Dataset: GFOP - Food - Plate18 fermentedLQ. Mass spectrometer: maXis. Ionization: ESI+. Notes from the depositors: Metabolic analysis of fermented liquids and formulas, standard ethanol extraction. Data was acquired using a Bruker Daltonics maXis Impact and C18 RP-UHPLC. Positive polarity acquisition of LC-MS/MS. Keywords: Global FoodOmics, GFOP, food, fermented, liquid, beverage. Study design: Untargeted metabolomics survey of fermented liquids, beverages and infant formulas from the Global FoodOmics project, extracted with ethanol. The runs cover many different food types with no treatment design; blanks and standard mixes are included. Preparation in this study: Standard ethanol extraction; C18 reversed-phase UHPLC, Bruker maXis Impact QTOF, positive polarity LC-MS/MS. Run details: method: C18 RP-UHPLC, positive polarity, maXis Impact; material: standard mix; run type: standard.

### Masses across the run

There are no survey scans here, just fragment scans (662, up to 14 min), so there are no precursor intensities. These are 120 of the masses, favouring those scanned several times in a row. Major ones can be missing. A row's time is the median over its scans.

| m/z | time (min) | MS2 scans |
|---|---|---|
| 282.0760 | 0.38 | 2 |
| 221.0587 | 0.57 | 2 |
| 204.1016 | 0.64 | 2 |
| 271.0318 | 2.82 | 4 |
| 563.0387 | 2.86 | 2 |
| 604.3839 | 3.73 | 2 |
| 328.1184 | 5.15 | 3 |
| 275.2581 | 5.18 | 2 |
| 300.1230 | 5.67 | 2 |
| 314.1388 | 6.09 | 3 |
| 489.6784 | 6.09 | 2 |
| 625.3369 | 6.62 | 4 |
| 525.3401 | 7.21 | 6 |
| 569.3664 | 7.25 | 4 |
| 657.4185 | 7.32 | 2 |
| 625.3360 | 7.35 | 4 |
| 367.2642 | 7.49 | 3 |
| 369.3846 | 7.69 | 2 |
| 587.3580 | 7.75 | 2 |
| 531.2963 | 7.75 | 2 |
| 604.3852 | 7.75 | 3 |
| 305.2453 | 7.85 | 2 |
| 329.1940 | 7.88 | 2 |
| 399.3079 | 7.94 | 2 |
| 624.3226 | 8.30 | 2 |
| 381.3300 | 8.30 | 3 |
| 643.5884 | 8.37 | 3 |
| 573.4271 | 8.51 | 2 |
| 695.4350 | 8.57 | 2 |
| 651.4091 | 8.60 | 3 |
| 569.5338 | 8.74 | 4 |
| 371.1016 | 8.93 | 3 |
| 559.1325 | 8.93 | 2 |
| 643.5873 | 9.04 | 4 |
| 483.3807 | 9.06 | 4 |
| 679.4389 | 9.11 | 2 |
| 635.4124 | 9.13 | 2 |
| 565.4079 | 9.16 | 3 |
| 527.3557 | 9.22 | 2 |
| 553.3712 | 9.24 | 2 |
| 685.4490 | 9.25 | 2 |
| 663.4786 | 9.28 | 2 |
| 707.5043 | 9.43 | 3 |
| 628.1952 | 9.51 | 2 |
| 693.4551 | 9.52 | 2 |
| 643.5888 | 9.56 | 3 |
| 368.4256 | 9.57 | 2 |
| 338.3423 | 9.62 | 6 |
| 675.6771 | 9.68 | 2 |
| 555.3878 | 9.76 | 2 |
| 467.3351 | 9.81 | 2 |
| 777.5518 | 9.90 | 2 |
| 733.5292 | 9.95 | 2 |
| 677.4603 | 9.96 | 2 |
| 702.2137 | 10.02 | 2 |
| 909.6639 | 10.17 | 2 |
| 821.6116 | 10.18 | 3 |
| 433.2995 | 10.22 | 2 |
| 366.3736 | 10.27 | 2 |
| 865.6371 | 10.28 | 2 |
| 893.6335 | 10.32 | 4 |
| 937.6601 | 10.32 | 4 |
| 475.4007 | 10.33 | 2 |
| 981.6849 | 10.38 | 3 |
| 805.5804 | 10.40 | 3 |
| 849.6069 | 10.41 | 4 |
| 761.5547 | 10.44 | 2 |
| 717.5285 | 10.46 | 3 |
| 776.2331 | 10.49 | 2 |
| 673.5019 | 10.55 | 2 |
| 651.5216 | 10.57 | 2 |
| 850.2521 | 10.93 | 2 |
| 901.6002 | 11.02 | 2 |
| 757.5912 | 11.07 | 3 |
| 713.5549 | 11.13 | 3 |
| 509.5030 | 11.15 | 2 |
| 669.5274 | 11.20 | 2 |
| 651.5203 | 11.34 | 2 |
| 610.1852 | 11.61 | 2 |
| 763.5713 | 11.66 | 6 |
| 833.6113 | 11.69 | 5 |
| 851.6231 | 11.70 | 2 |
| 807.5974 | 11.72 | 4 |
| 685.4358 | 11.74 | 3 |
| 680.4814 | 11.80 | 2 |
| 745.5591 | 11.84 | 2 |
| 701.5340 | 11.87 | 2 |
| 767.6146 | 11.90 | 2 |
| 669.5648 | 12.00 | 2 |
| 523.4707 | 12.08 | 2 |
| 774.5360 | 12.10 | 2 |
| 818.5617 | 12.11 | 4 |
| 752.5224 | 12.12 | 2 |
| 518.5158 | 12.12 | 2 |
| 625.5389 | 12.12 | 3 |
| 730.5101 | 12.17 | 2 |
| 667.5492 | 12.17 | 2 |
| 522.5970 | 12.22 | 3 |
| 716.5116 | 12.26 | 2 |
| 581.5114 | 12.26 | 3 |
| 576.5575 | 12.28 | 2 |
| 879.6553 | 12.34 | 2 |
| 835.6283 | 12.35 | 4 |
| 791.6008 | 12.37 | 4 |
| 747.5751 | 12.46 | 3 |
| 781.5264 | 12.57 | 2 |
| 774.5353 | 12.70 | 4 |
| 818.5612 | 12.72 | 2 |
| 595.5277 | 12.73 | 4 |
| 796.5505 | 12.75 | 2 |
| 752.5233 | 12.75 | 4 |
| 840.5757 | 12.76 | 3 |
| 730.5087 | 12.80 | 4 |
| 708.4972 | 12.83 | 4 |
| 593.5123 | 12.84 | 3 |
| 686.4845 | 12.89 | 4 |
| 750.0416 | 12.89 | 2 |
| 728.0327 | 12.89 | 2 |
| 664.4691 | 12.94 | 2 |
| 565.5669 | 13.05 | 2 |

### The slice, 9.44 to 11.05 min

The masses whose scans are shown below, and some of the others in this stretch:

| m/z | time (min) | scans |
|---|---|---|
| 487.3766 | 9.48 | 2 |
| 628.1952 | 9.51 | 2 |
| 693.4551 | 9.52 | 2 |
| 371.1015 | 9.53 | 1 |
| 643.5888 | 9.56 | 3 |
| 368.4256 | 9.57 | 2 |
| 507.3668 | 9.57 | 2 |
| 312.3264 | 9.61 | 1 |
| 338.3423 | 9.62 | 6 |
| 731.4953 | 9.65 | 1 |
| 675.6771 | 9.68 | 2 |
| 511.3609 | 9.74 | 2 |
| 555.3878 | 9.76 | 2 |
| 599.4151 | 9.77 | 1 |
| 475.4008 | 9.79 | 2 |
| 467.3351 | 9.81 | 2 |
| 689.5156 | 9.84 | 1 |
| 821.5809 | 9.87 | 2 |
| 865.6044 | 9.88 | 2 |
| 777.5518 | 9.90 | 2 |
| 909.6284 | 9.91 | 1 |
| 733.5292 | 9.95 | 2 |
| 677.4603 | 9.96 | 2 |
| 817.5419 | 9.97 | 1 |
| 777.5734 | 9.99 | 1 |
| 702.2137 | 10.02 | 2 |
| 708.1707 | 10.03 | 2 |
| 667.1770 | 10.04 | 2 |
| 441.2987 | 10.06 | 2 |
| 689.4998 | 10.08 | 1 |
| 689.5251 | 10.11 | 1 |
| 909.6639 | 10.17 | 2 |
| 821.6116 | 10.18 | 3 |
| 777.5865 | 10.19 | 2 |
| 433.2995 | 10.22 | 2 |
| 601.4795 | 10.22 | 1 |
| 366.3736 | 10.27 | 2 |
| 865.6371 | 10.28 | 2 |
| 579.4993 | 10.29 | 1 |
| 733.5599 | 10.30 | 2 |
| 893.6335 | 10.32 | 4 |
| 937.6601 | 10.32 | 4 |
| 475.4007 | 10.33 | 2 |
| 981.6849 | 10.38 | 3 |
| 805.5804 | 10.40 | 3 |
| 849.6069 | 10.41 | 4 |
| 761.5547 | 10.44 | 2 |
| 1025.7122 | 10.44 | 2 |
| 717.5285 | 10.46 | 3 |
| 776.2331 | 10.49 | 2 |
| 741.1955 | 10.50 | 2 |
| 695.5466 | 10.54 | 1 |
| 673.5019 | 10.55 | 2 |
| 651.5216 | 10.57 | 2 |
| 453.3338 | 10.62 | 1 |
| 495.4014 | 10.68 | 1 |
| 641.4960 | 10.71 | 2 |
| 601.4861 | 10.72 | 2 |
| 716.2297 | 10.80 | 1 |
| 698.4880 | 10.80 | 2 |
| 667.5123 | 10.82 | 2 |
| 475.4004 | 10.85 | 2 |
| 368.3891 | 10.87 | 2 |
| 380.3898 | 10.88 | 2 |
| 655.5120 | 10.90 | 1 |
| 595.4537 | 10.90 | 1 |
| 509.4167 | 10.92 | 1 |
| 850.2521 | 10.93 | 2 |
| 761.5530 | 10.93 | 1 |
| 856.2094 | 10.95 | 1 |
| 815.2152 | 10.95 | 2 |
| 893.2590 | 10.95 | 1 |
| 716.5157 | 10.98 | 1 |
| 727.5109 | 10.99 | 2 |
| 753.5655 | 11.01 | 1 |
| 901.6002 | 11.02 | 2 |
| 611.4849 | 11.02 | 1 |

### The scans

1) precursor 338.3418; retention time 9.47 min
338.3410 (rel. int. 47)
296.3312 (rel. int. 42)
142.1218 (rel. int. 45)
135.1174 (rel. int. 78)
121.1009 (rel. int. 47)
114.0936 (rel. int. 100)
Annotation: Ion C22H44NO+, likely [M+H]+ of C22H43NO; structure open.
Peak formulas, by exact mass: 121.1009 C9H13+; 135.1174 C10H15+; 142.1218 C8H16NO+; 296.3312 C20H42N+ loss of C2H2O; 338.3410 C22H44NO+ (precursor)

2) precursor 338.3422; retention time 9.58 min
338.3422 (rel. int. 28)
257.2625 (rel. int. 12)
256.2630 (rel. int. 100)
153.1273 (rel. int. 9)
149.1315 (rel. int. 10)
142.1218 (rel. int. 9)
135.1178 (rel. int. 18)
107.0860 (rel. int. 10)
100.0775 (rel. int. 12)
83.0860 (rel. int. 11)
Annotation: Ion C22H44NO+, likely [M+H]+ of C22H43NO; structure open. Likely class: Fatty Acyls. A better scan would help confirm this.
Peak formulas, by exact mass: 83.0860 C6H11+; 107.0860 C8H11+; 135.1178 C10H15+; 142.1218 C8H16NO+; 149.1315 C11H17+; 153.1273 C10H17O+; 256.2630 C16H34NO+ loss of C6H10; 338.3422 C22H44NO+ (precursor)

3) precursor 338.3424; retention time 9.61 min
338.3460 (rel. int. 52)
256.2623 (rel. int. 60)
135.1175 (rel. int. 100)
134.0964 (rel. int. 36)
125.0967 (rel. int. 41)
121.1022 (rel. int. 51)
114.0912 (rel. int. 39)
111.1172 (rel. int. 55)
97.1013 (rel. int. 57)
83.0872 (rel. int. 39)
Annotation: Ion C22H44NO+, likely [M+H]+ of C22H43NO; structure open. Likely class: Fatty Acyls.
Peak formulas, by exact mass: 97.1013 C7H13+; 111.1172 C8H15+; 114.0912 C6H12NO+; 121.1022 C9H13+; 125.0967 C8H13O+; 135.1175 C10H15+; 256.2623 C16H34NO+ loss of C6H10

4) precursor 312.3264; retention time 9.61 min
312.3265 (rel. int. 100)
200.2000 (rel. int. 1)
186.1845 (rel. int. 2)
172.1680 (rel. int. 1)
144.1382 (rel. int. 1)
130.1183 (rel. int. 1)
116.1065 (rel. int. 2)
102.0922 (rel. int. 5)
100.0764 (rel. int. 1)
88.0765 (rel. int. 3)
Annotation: Ion C20H42NO+, likely [M+H]+ of C20H41NO; structure open. Likely class: Fatty Acyls.
Peak formulas, by exact mass: 88.0765 C4H10NO+; 100.0764 C5H10NO+; 102.0922 C5H12NO+; 116.1065 C6H14NO+; 144.1382 C8H18NO+; 186.1845 C11H24NO+; 200.2000 C12H26NO+

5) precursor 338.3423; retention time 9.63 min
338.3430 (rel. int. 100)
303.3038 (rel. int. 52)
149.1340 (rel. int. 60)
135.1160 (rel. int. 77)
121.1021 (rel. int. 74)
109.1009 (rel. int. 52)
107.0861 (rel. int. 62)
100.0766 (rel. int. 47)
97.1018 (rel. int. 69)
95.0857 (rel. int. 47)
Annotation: FA 22:1 amide, C22H43NO, [M+H]+ (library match). Compound class: fatty acid amide.
Peak formulas, by exact mass: 95.0857 C7H11+; 97.1018 C7H13+; 100.0766 C5H10NO+; 107.0861 C8H11+; 109.1009 C8H13+; 121.1021 C9H13+; 135.1160 C10H15+; 303.3038 C22H39+ loss of H2O + NH3; 338.3430 C22H44NO+ (precursor)

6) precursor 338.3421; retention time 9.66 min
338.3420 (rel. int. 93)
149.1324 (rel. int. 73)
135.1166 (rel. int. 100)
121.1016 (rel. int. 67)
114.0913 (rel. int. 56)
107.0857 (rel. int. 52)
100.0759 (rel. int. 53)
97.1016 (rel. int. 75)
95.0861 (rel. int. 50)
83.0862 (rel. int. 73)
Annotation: Ion formula C22H44NO+; adduct and structure open. Likely class: Fatty Acyls.
Peak formulas, by exact mass: 83.0862 C6H11+; 95.0861 C7H11+; 97.1016 C7H13+; 100.0759 C5H10NO+; 107.0857 C8H11+; 114.0913 C6H12NO+; 121.1016 C9H13+; 135.1166 C10H15+; 149.1324 C11H17+; 338.3420 C22H44NO+ (precursor)

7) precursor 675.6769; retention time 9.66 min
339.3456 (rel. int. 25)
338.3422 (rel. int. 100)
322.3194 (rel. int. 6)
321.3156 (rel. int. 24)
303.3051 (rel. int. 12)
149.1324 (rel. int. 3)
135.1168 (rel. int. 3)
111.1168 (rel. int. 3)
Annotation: Appears at about the same time as scan 5, and together they fit one molecule, C22H43NO, as [M+H]+ there and [2M+H]+ here. So this ion is probably C44H87N2O2+.
Peak formulas, by exact mass: 303.3051 C22H39+; 321.3156 C22H41O+; 338.3422 C22H44NO+

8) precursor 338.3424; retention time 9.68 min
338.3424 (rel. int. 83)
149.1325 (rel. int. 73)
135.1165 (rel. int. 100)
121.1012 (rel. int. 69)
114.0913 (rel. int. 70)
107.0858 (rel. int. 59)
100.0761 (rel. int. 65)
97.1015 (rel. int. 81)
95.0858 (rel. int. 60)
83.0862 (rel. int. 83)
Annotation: Ion formula C22H44NO+; adduct and structure open. Likely class: Fatty Acyls.
Peak formulas, by exact mass: 83.0862 C6H11+; 95.0858 C7H11+; 97.1015 C7H13+; 100.0761 C5H10NO+; 107.0858 C8H11+; 114.0913 C6H12NO+; 121.1012 C9H13+; 135.1165 C10H15+; 149.1325 C11H17+; 338.3424 C22H44NO+ (precursor)

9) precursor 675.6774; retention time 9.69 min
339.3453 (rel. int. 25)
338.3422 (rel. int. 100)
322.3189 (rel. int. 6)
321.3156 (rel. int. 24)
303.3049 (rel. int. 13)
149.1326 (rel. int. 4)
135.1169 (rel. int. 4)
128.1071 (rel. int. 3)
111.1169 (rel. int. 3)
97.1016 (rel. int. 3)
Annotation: Elutes with scan 5, and together they fit one molecule, C22H43NO, as [M+H]+ there and [2M+H]+ here. That would make the ion C44H87N2O2+.
Peak formulas, by exact mass: 303.3049 C22H39+; 321.3156 C22H41O+; 338.3422 C22H44NO+

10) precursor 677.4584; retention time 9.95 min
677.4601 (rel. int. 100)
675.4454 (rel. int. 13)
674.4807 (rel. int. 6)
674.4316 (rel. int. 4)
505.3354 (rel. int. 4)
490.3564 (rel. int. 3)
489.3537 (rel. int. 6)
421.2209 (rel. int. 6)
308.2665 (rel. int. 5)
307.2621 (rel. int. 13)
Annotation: Unknown.

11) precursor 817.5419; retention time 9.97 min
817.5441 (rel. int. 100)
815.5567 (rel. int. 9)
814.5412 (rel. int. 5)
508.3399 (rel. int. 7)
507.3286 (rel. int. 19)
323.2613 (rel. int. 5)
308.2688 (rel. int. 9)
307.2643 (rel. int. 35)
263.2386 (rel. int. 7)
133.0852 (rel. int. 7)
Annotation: No annotation.

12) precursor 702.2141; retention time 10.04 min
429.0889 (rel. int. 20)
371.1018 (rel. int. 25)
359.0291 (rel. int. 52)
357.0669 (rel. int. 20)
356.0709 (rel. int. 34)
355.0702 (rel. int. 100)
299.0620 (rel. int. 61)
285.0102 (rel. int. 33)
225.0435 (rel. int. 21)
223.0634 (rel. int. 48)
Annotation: Likely siloxane background ion.

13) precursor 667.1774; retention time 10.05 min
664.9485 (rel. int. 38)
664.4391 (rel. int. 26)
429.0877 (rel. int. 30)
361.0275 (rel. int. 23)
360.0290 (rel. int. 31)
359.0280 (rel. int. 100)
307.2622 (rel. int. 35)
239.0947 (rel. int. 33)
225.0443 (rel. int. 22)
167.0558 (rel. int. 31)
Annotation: Likely siloxane background ion. A better scan would help confirm this.

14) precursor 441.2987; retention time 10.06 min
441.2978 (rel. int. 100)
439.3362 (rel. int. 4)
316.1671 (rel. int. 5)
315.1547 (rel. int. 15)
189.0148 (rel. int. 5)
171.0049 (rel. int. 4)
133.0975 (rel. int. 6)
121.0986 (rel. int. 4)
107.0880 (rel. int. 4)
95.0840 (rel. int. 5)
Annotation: Tentatively Diisononyl phthalate, CC(C)CCCCCCOC(=O)c1ccccc1C(=O)OCCCCCCC(C)C or a related isomer (C26H42O4, [M+Na]+). Likely class: Benzene and substituted derivatives.
Peak formulas, by exact mass: 189.0148 C8H6NaO4+; 315.1547 C17H24NaO4+; 441.2978 C26H42NaO4+ (precursor)
Structure candidates for C26H42O4 [M+Na]+, most likely first: Diisononyl phthalate, CC(C)CCCCCCOC(=O)c1ccccc1C(=O)OCCCCCCC(C)C 0.47; bis(4,6-dimethylheptyl) benzene-1,2-dicarboxylate, CC(C)CC(C)CCCOC(=O)c1ccccc1C(=O)OCCCC(C)CC(C)C 0.04; not listed 0.49

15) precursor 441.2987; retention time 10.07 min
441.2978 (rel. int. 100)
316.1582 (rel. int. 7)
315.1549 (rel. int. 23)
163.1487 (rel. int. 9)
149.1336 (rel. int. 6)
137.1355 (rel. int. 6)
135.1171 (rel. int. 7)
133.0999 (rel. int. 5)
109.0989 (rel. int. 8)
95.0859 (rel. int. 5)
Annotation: Ion formula probably C26H42NaO4+. Likely class: Benzene and substituted derivatives. A better scan would help confirm this.
Peak formulas, by exact mass: 95.0859 C7H11+; 135.1171 C10H15+; 149.1336 C11H17+; 163.1487 C12H19+; 315.1549 C17H24NaO4+; 441.2978 C26H42NaO4+ (precursor)
Structure candidates for C26H42O4 [M+Na]+, most likely first: Diisononyl phthalate, CC(C)CCCCCCOC(=O)c1ccccc1C(=O)OCCCCCCC(C)C 0.34; bis(4,6-dimethylheptyl) benzene-1,2-dicarboxylate, CC(C)CC(C)CCCOC(=O)c1ccccc1C(=O)OCCCC(C)CC(C)C 0.03; not listed 0.63

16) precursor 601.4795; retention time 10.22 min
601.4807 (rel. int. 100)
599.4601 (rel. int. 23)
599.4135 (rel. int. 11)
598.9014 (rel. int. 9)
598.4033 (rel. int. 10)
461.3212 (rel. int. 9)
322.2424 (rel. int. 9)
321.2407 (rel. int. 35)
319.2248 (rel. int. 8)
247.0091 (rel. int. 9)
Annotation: Ion formula probably C36H66NaO5+. A better scan would help confirm this.

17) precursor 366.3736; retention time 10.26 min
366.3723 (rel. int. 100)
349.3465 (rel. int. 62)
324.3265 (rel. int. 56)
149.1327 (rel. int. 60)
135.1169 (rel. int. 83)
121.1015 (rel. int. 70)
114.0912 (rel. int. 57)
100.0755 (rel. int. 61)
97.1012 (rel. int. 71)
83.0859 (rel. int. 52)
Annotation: Ion formula C24H48NO+; adduct and structure open. Likely class: Fatty Acyls.
Peak formulas, by exact mass: 83.0859 C6H11+; 97.1012 C7H13+; 100.0755 C5H10NO+; 114.0912 C6H12NO+; 121.1015 C9H13+; 135.1169 C10H15+; 149.1327 C11H17+; 324.3265 C21H42NO+ loss of C3H6; 349.3465 C24H45O+ loss of NH3; 366.3723 C24H48NO+ (precursor)

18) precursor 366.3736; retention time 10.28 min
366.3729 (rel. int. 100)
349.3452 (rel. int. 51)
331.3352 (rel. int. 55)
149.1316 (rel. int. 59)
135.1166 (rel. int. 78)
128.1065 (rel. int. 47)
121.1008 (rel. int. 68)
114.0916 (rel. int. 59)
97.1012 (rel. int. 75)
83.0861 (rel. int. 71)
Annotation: Ion formula C24H48NO+; adduct and structure open. Likely class: Fatty Acyls.
Peak formulas, by exact mass: 83.0861 C6H11+; 97.1012 C7H13+; 114.0916 C6H12NO+; 121.1008 C9H13+; 128.1065 C7H14NO+; 135.1166 C10H15+; 149.1316 C11H17+; 331.3352 C24H43+ loss of H2O + NH3; 349.3452 C24H45O+ loss of NH3; 366.3729 C24H48NO+ (precursor)

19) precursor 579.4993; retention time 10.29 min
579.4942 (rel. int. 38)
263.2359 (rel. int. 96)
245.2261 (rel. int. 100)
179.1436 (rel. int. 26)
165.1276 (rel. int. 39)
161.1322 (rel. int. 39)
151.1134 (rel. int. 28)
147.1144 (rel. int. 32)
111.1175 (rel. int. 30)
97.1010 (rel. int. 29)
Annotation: Ion formula probably C36H67O5+.
Peak formulas, by exact mass: 97.1010 C7H13+; 111.1175 C8H15+; 161.1322 C12H17+; 165.1276 C11H17O+; 179.1436 C12H19O+; 245.2261 C18H29+; 263.2359 C18H31O+; 579.4942 C36H67O5+ (precursor)
Structure candidates for C36H66O5 [M+H]+, most likely first: CCCCCCC(O)CC=CCCCCCCCC(=O)OC(CC=CCCCCCCCC(=O)O)CCCCCC 0.16; CCCCCCC(O)CC=CCCCCCCCC(=O)OC(=O)CCCCCCCC=CCC(O)CCCCCC 0.07; CCCCCCC(CC=CCCCCCCCC(=O)O)OC(CC=CCCCCCCCC(=O)O)CCCCCC 0.05; 10-[(Z)-10-hydroxyoctadec-12-enoyl]oxyoctadec-12-enoic acid, CCCCCC=CCC(O)CCCCCCCCC(=O)OC(CC=CCCCCC)CCCCCCCCC(=O)O 0.03; not listed 0.69

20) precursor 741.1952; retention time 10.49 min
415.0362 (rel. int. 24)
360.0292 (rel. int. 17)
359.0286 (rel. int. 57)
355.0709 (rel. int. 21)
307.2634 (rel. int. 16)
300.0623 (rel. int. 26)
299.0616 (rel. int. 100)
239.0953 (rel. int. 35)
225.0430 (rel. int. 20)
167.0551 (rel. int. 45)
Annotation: Likely siloxane background ion.

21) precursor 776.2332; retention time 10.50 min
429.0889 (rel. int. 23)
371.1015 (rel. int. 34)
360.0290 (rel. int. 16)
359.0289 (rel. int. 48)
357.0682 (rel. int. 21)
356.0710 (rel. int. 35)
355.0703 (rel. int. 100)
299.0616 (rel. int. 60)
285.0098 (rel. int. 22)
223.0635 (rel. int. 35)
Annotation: Likely siloxane background ion.

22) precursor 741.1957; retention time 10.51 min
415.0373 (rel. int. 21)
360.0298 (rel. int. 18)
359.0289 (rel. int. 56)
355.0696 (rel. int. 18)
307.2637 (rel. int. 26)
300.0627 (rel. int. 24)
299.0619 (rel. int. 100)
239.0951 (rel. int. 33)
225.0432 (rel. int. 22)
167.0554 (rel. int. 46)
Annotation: Likely siloxane background ion.

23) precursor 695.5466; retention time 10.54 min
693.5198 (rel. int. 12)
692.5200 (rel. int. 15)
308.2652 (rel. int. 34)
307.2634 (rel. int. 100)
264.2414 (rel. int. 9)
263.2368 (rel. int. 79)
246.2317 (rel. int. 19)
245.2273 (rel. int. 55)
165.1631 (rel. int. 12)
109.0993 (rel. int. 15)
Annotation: By mass alone: 165.1631 C12H21+.

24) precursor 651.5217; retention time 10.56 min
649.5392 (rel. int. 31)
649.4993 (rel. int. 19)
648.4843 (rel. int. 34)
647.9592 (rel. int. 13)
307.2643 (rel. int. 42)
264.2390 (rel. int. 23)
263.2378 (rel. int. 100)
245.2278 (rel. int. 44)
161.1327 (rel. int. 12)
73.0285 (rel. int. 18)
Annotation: By mass alone: 161.1327 C12H17+, 73.0285 C3H5O2+.

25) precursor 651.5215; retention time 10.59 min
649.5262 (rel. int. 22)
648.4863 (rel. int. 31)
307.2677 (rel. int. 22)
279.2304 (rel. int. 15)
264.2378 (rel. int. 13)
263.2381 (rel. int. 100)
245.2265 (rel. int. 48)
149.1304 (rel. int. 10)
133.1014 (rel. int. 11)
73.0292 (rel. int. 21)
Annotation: By mass alone: 133.1014 C10H13+, 73.0292 C3H5O2+.

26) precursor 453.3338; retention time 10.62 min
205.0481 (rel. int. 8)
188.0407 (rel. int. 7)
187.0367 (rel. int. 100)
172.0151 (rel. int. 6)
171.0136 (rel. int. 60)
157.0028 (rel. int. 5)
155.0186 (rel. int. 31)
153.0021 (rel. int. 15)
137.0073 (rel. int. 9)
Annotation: Ion formula probably C28H46NaO3+. Another ion of the same compound would help confirm this.

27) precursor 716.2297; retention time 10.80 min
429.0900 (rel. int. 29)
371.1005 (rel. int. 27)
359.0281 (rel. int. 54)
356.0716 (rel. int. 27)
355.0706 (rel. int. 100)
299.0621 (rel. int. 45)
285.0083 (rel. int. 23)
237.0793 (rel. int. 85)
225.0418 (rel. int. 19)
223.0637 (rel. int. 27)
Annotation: Likely siloxane background ion.

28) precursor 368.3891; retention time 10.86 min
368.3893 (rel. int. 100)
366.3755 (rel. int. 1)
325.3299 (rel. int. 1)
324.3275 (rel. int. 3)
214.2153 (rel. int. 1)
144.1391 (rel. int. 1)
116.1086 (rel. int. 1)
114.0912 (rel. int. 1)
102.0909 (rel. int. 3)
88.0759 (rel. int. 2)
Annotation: Ion C24H50NO+, likely [M+H]+ of C24H49NO; structure open.
Peak formulas, by exact mass: 88.0759 C4H10NO+; 102.0909 C5H12NO+; 114.0912 C6H12NO+; 144.1391 C8H18NO+; 214.2153 C13H28NO+; 324.3275 C21H42NO+ loss of C3H8; 368.3893 C24H50NO+ (precursor)
Structure candidates for C24H49NO [M+H]+, most likely first: 4-icosylmorpholine, CCCCCCCCCCCCCCCCCCCCN1CCOCC1 0.35; not listed 0.65

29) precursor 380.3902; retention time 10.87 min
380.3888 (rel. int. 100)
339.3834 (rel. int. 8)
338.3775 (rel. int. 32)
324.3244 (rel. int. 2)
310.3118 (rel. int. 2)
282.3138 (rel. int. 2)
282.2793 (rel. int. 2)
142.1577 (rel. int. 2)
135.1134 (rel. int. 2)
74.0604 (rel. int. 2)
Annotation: Ion formula probably C25H50NO+.
Peak formulas, by exact mass: 74.0604 C3H8NO+; 282.2793 C18H36NO+ loss of C7H14; 282.3138 C19H40N+ loss of C6H10O; 310.3118 C20H40NO+ loss of C5H10; 324.3244 C21H42NO+ loss of C4H8; 338.3775 C23H48N+ loss of C2H2O; 380.3888 C25H50NO+ (precursor)

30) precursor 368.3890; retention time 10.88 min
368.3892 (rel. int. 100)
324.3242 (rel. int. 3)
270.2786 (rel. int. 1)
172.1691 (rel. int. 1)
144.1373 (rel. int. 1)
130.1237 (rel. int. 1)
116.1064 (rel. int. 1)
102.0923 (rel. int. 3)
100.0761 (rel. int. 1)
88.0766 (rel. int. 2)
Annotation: Ion C24H50NO+, likely [M+H]+ of C24H49NO; structure open. Likely class: Fatty Acyls.
Peak formulas, by exact mass: 88.0766 C4H10NO+; 100.0761 C5H10NO+; 102.0923 C5H12NO+; 116.1064 C6H14NO+; 130.1237 C7H16NO+; 144.1373 C8H18NO+; 172.1691 C10H22NO+; 270.2786 C17H36NO+ loss of C7H14; 324.3242 C21H42NO+ loss of C3H8; 368.3892 C24H50NO+ (precursor)
Structure candidates for C24H49NO [M+H]+, most likely first: N-hexyloctadecanamide, CCCCCCCCCCCCCCCCCC(=O)NCCCCCC 0.15; N-hexadecyloctanamide, CCCCCCCCCCCCCCCCNC(=O)CCCCCCC 0.05; N-dodecyldodecanamide, CCCCCCCCCCCCNC(=O)CCCCCCCCCCC 0.04; tetracosanamide, CCCCCCCCCCCCCCCCCCCCCCCC(N)=O 0.04; amylamine-C19:0, CCCCCCCCCCCCCCCCCCC(=O)NCCCCC 0.04; not listed 0.68

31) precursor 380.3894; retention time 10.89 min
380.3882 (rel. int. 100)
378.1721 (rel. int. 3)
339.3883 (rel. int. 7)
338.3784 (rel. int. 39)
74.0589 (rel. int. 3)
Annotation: Ion formula C25H50NO+; adduct and structure open. Likely class: Fatty Acyls.
Peak formulas, by exact mass: 338.3784 C23H48N+ loss of C2H2O; 380.3882 C25H50NO+ (precursor)

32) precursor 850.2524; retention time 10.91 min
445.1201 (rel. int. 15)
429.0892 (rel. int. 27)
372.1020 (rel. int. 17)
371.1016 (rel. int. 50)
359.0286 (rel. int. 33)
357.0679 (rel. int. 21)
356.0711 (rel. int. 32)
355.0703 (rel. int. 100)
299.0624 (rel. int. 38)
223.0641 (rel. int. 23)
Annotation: Likely siloxane background ion.

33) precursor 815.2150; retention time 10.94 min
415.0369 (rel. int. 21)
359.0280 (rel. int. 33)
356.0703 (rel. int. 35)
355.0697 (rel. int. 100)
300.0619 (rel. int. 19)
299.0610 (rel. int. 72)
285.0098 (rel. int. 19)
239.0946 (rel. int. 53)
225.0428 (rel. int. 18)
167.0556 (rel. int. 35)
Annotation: Likely siloxane background ion.

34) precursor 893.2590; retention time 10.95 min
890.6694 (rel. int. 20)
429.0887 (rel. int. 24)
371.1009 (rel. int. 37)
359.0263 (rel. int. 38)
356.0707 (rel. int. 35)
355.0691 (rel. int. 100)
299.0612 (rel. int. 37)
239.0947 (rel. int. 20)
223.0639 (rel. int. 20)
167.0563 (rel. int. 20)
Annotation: Likely siloxane background ion.

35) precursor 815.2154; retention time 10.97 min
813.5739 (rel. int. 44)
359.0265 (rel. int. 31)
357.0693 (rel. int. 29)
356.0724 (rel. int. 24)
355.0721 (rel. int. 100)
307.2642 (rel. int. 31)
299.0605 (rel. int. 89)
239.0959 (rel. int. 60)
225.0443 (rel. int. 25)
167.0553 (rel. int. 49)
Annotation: Likely siloxane background ion.

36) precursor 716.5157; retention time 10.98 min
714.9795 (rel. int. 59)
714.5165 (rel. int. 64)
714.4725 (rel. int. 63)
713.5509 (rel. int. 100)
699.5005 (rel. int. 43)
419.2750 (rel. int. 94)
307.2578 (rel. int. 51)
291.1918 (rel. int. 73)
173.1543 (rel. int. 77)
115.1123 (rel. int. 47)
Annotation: By mass alone: 173.1543 C10H21O2+, 115.1123 C7H15O+.

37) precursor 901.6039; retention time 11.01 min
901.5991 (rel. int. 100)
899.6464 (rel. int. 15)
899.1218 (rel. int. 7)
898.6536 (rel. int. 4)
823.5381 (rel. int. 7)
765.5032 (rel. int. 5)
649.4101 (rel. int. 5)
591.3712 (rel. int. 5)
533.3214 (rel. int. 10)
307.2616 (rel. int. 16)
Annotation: Unassigned.

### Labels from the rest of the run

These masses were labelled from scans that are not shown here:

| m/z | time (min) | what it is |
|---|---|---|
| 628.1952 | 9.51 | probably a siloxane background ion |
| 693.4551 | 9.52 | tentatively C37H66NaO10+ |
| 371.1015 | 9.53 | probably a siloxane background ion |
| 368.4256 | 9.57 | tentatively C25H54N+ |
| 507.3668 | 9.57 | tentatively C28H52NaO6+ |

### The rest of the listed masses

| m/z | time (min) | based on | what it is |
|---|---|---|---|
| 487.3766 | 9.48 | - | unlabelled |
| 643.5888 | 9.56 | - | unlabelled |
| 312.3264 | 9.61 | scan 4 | probably C20H41NO [M+H]+ |
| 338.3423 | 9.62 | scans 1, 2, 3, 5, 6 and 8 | putatively FA 22:1 amide, C22H43NO [M+H]+, usually a lab contaminant |
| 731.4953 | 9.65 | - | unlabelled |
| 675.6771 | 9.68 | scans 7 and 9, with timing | probably [2M+H]+ of the molecule that gives 338.3423 (putatively FA 22:1 amide), usually a lab contaminant |
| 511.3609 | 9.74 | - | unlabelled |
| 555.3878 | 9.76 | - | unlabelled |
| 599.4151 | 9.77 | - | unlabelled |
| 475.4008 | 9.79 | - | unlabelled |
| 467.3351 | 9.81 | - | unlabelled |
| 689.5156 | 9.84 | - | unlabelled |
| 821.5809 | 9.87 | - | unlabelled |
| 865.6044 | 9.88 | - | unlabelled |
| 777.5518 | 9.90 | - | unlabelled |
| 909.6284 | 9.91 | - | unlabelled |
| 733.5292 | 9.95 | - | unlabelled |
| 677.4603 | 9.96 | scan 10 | unlabelled |
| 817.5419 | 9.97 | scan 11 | unlabelled |
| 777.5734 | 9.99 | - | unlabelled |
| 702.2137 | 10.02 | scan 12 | probably a siloxane background ion |
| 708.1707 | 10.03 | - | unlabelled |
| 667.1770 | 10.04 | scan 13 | probably a siloxane background ion |
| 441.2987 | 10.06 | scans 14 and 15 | tentatively Diisononyl phthalate or an isomer, C26H42O4 [M+Na]+, usually a lab contaminant |
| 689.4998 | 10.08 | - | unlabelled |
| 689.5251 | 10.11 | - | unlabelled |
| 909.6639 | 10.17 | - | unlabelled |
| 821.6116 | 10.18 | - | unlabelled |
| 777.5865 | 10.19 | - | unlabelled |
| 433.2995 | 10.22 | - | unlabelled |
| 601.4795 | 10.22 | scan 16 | tentatively C36H66NaO5+ |
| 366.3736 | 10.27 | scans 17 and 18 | C24H48NO+ |
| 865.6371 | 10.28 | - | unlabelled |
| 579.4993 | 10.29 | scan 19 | tentatively C36H67O5+ |
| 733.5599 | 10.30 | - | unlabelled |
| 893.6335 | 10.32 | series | probably a PEG-type polymer or detergent, in a series 44.026 Da apart in neutral mass |
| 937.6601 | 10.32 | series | probably a PEG-type polymer or detergent, in a series 44.026 Da apart in neutral mass |
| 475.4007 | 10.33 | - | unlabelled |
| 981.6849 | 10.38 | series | probably a PEG-type polymer or detergent, in a series 44.026 Da apart in neutral mass |
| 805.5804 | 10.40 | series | probably a PEG-type polymer or detergent, in a series 44.026 Da apart in neutral mass |
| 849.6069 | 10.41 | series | probably a PEG-type polymer or detergent, in a series 44.026 Da apart in neutral mass |
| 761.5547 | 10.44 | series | probably a PEG-type polymer or detergent, in a series 44.026 Da apart in neutral mass |
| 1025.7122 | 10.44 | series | probably a PEG-type polymer or detergent, in a series 44.026 Da apart in neutral mass |
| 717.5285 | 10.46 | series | probably a PEG-type polymer or detergent, in a series 44.026 Da apart in neutral mass |
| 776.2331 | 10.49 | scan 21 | probably a siloxane background ion |
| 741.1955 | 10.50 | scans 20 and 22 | probably a siloxane background ion |
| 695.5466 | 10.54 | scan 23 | unlabelled |
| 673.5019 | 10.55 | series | probably a PEG-type polymer or detergent, in a series 44.026 Da apart in neutral mass |
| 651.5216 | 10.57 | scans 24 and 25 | unlabelled |
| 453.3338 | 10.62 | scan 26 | tentatively C28H46NaO3+ |
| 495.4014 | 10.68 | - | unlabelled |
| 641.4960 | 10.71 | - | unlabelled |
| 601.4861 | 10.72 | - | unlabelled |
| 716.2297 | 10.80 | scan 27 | probably a siloxane background ion |
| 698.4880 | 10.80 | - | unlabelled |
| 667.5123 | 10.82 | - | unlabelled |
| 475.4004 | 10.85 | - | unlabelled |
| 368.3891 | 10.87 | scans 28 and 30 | probably C24H49NO [M+H]+ |
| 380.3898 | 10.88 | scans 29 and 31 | tentatively C25H50NO+ |
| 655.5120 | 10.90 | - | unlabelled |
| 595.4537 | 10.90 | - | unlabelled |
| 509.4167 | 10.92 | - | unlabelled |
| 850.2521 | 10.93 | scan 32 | probably a siloxane background ion |
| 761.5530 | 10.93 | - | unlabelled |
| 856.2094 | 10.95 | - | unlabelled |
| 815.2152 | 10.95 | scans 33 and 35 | probably a siloxane background ion |
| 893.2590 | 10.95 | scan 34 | probably a siloxane background ion |
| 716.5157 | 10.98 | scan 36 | unlabelled |
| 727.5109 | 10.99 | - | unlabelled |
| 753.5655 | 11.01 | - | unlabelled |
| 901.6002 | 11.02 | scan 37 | unlabelled |
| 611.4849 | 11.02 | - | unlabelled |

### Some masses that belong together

- At 9.62 min, 2 masses probably come from one molecule, putatively FA 22:1 amide (C22H43NO), usually a lab contaminant: 338.3423 [M+H]+ and 675.6771 [2M+H]+.